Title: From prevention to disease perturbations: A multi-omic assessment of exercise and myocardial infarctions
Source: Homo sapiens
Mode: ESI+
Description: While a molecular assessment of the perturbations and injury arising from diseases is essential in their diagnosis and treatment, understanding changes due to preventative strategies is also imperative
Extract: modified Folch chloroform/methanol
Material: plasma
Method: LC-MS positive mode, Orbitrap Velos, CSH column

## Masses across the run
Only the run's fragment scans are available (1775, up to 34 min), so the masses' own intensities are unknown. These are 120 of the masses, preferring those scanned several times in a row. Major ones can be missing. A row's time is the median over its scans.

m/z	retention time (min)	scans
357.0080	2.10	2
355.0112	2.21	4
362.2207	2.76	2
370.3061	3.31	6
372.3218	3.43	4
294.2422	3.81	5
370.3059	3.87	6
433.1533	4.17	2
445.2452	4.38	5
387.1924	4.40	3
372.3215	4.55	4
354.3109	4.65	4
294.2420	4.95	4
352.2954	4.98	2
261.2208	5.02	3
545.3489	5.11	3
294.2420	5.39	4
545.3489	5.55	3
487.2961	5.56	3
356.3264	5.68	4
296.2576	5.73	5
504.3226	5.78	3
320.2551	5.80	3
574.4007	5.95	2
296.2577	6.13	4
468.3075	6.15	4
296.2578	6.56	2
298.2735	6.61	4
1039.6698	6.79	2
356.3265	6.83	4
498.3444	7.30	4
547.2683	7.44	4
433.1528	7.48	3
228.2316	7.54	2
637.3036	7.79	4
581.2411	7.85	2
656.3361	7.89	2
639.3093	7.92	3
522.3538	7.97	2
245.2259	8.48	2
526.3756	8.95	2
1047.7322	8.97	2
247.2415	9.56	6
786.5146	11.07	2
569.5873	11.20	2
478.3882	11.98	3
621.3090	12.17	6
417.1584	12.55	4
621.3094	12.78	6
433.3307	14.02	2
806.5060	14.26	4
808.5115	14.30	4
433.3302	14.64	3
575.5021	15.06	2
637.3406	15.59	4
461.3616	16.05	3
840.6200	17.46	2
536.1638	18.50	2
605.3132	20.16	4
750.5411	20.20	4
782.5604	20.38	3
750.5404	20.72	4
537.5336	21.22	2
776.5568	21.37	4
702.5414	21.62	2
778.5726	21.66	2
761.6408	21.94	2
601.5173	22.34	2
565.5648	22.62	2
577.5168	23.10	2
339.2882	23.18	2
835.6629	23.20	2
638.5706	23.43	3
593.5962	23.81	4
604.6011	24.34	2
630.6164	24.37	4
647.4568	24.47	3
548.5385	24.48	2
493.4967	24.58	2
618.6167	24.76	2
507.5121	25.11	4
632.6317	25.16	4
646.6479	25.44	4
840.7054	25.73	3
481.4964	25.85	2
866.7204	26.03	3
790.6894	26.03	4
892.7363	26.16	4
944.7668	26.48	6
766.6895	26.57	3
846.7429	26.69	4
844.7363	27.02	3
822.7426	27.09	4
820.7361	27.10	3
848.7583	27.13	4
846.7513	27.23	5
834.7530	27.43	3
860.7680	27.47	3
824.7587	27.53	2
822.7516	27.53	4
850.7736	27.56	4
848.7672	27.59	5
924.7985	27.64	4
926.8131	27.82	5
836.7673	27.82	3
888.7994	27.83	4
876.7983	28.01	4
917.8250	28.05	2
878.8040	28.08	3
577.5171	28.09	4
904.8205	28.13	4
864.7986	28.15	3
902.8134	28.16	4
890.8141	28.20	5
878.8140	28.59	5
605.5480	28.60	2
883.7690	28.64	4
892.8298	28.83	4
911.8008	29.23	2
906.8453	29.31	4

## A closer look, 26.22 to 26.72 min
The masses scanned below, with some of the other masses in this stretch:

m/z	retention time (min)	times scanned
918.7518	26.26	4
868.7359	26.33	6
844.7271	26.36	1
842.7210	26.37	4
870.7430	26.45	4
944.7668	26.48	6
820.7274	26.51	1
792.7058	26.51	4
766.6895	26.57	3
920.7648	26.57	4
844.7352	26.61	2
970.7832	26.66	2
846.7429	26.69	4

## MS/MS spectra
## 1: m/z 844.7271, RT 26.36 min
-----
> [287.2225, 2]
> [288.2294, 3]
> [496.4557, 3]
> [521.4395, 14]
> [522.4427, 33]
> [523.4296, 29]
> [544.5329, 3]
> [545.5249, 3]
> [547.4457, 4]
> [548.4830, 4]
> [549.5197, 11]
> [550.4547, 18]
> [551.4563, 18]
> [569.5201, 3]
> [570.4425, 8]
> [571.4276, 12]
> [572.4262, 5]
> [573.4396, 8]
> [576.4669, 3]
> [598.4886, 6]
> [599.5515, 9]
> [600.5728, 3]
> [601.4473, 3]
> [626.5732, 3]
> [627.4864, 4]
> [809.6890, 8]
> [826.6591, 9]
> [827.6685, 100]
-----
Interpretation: Ion formula probably C53H96NO6+. What was isolated is the M+2 isotope of that ion.

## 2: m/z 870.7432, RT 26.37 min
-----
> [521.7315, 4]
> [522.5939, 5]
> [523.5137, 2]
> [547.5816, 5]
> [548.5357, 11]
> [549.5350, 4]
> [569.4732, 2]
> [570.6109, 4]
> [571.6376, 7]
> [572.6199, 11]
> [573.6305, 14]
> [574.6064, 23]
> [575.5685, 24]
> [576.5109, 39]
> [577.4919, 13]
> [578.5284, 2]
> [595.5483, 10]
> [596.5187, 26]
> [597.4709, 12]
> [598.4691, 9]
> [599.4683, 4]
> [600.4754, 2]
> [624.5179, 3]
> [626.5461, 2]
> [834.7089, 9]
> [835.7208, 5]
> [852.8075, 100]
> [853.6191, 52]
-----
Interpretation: Ion formula probably C55H98NO6+. What was isolated is the M+2 isotope of that ion.

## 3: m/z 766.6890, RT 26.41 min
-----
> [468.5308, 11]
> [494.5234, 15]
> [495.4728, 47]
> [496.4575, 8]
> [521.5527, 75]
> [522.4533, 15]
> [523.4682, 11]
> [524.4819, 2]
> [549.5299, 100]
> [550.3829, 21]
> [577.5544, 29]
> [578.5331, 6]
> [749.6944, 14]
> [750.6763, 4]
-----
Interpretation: Ion formula probably C47H92NO6+.

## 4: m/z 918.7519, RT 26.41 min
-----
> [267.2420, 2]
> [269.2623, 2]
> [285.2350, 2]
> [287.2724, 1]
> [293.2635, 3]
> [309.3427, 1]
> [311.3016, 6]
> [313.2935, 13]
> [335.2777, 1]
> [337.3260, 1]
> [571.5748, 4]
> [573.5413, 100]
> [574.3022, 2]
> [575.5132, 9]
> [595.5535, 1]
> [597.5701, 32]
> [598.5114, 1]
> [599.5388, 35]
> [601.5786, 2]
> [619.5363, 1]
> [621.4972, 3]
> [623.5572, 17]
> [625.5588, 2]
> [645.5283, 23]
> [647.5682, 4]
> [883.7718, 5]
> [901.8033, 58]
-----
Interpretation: Ion formula probably C59H100NO6+.

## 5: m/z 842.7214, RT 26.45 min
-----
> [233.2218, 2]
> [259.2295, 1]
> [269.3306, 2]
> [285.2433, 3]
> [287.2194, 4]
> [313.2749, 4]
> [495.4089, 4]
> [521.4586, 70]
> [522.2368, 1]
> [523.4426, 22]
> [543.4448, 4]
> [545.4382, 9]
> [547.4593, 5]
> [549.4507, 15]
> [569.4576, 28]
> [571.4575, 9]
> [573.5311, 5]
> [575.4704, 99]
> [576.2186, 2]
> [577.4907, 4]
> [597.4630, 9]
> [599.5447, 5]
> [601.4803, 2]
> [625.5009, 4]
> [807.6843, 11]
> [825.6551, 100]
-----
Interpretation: Ion formula probably C53H96NO6+.

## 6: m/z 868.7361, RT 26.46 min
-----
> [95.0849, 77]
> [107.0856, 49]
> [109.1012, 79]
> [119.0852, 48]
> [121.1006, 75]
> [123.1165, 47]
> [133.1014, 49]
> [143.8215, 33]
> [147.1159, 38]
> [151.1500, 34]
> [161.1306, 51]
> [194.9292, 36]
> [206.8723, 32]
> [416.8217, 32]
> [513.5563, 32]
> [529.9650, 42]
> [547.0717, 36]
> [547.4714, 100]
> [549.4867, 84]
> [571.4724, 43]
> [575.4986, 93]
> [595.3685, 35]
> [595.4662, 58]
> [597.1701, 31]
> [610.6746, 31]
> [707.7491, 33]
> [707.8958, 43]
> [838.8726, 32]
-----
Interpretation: Likely formula C55H94O6 ([M+NH4]+, ion C55H98NO6+).

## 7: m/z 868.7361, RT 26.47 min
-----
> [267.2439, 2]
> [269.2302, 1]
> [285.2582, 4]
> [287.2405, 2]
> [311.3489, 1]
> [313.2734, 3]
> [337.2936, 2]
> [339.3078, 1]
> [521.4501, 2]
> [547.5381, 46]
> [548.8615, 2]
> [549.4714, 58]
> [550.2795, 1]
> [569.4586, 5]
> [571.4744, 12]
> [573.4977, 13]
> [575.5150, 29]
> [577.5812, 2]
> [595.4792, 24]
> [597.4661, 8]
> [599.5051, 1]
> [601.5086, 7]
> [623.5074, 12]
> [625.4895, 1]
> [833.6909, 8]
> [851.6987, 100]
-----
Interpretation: Ion formula probably C55H98NO6+.

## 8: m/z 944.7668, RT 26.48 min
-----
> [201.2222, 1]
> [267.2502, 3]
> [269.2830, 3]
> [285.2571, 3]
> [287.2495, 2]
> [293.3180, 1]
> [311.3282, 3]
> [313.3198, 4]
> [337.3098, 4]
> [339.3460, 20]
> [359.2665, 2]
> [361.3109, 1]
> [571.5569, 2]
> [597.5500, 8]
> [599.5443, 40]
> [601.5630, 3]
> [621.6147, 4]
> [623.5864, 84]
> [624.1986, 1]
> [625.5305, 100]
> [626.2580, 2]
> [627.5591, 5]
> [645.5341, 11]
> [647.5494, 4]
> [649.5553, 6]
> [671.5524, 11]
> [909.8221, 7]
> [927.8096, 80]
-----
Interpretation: Ion formula probably C61H102NO6+.

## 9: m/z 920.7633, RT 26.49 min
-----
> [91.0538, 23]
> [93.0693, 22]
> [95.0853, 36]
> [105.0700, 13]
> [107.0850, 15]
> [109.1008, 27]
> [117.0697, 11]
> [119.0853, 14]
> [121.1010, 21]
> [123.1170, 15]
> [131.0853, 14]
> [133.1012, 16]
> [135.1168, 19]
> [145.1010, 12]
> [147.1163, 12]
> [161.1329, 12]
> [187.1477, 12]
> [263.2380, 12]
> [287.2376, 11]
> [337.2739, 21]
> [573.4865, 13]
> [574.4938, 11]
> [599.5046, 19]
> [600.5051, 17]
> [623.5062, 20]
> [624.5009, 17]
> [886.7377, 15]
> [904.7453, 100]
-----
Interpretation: Composition C59H102NO6+; not identified further. Likely class: Glycerolipids.
Peak assignments:
  91.0538 = C7H7+
  93.0693 = C7H9+
  95.0853 = C7H11+
  105.0700 = C8H9+
  107.0850 = C8H11+
  109.1008 = C8H13+
  117.0697 = C9H9+
  119.0853 = C9H11+
  121.1010 = C9H13+
  123.1170 = C9H15+
  131.0853 = C10H11+
  133.1012 = C10H13+
  135.1168 = C10H15+
  145.1010 = C11H13+
  147.1163 = C11H15+
  161.1329 = C12H17+
  187.1477 = C14H19+
  287.2376 = C20H31O+
  337.2739 = C21H37O3+
  573.4865 = C37H65O4+
  574.4938 = C37H66O4+•
  599.5046 = C39H67O4+
  886.7377 = C59H98O5+•

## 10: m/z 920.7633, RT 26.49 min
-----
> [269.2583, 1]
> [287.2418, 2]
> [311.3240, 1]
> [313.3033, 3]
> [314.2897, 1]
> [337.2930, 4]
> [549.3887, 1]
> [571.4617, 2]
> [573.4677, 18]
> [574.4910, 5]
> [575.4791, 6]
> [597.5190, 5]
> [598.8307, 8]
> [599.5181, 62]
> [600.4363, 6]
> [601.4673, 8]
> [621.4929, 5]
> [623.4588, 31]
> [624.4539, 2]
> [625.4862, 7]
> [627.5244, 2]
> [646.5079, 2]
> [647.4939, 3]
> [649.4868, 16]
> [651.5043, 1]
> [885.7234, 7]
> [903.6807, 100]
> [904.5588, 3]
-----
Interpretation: Ion formula probably C59H102NO6+. This scan alone may not settle the call.

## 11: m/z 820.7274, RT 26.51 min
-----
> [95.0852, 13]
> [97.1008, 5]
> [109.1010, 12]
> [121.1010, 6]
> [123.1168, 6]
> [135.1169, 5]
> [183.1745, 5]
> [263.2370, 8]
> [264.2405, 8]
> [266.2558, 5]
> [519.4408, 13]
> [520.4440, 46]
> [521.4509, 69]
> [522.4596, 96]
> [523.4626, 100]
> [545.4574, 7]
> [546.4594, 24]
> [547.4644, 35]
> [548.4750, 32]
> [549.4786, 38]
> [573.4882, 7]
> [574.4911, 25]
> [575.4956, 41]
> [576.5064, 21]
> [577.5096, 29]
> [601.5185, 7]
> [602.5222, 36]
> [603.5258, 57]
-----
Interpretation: Ion formula probably C51H96NO6+. What was isolated is the M+2 isotope of that ion.

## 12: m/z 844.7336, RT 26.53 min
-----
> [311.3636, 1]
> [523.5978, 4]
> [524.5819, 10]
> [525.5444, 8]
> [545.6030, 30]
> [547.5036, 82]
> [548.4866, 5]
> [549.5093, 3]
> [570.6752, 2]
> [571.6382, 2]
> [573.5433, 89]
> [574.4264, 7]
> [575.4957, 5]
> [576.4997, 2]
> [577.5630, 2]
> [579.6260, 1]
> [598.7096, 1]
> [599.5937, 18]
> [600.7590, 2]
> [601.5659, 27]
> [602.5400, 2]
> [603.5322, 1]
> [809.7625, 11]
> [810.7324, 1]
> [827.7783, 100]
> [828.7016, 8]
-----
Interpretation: Ion formula probably C53H98NO6+. This scan alone may not settle the call.

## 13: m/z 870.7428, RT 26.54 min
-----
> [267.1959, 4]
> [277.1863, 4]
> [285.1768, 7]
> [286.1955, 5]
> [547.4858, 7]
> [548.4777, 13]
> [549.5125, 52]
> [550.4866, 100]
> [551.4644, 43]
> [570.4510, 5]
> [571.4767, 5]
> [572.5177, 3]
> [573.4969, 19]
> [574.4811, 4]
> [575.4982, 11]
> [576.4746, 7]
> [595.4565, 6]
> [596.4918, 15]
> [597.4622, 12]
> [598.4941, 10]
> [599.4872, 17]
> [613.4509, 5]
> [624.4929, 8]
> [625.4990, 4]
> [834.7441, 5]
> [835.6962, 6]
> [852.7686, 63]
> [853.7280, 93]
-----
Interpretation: Ion formula probably C55H98NO6+. What was isolated is the M+2 isotope of that ion.

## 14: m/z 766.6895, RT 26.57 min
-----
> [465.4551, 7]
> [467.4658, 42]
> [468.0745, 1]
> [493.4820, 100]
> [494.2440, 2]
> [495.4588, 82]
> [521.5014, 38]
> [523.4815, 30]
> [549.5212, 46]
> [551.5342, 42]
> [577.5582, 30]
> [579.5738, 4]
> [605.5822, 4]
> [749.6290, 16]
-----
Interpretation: Composition C47H92NO6+; not identified further. This scan alone may not settle the call.

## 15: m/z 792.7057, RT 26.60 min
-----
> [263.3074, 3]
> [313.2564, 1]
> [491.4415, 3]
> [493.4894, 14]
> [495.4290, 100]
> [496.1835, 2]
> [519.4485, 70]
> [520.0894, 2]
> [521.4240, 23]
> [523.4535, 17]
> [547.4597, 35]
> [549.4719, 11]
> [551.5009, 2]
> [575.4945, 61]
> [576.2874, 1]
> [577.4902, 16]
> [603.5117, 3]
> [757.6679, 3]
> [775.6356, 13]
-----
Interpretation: Composition C49H94NO6+; not identified further. Likely class: Glycerolipids.
Peak assignments:
  547.4597 = C34H61NO4+•

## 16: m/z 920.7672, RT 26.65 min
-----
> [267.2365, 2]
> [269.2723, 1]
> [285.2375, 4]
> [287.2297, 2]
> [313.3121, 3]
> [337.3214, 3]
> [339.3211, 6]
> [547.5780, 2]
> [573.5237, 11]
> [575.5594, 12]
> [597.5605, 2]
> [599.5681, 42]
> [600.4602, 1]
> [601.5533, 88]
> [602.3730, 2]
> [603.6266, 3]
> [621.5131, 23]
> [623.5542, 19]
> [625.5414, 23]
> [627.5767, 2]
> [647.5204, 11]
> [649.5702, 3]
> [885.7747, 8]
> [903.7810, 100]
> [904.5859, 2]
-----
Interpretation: Ion formula probably C59H102NO6+.

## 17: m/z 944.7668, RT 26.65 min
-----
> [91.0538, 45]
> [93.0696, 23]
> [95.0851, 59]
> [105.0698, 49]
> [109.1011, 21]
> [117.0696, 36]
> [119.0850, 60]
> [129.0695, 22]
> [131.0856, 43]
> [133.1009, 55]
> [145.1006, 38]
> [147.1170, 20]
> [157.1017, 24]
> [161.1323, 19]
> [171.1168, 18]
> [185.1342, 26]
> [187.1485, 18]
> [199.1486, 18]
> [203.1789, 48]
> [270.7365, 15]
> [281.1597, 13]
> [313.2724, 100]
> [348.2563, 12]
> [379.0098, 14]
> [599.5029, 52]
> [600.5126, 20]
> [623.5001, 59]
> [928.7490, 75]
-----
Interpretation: Composition C61H102NO6+; not identified further. Likely class: Glycerolipids.
Peak assignments:
  91.0538 = C7H7+
  93.0696 = C7H9+
  95.0851 = C7H11+
  105.0698 = C8H9+
  109.1011 = C8H13+
  117.0696 = C9H9+
  119.0850 = C9H11+
  129.0695 = C10H9+
  131.0856 = C10H11+
  133.1009 = C10H13+
  145.1006 = C11H13+
  147.1170 = C11H15+
  157.1017 = C12H13+
  161.1323 = C12H17+
  171.1168 = C13H15+
  187.1485 = C14H19+
  199.1486 = C15H19+
  203.1789 = C15H23+
  599.5029 = C39H67O4+
  600.5126 = C42H66NO+
  928.7490 = C61H100O6+•

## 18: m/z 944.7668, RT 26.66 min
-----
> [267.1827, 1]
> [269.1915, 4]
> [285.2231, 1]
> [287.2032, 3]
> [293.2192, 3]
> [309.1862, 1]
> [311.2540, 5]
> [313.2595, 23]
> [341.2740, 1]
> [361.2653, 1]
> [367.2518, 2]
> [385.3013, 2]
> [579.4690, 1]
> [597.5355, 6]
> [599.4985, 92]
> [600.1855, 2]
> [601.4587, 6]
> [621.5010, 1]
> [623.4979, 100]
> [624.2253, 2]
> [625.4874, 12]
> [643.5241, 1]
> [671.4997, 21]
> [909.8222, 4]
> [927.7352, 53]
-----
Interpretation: Composition C61H102NO6+; not identified further. This scan alone may not settle the call.

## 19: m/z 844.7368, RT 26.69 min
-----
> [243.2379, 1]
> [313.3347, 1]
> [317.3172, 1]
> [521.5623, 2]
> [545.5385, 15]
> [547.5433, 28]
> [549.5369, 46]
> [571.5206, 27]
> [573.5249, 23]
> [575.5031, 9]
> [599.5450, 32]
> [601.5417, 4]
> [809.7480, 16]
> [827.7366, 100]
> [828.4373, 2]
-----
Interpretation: Ion formula probably C53H98NO6+. Likely class: Glycerolipids. This scan alone may not settle the call.
Peak assignments:
  547.5433 = C37H71O2+
  573.5249 = C38H69O3+
  575.5031 = C37H67O4+
  827.7366 = C53H97NO5+•

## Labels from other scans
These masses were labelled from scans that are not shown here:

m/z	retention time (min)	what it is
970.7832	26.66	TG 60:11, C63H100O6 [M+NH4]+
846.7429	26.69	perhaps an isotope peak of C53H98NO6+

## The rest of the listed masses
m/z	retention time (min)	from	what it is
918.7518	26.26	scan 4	tentatively C59H100NO6+
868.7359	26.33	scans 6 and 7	probably C55H94O6 [M+NH4]+
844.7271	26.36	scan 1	perhaps an isotope peak of C53H96NO6+
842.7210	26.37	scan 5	tentatively C53H96NO6+
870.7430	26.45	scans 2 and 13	perhaps an isotope peak of C55H98NO6+
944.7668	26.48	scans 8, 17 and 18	tentatively C61H102NO6+
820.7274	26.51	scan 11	perhaps an isotope peak of C51H96NO6+
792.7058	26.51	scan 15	C49H94NO6+
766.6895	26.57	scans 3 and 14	tentatively C47H92NO6+
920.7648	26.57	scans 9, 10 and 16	C59H102NO6+
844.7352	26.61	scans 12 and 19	tentatively C53H98NO6+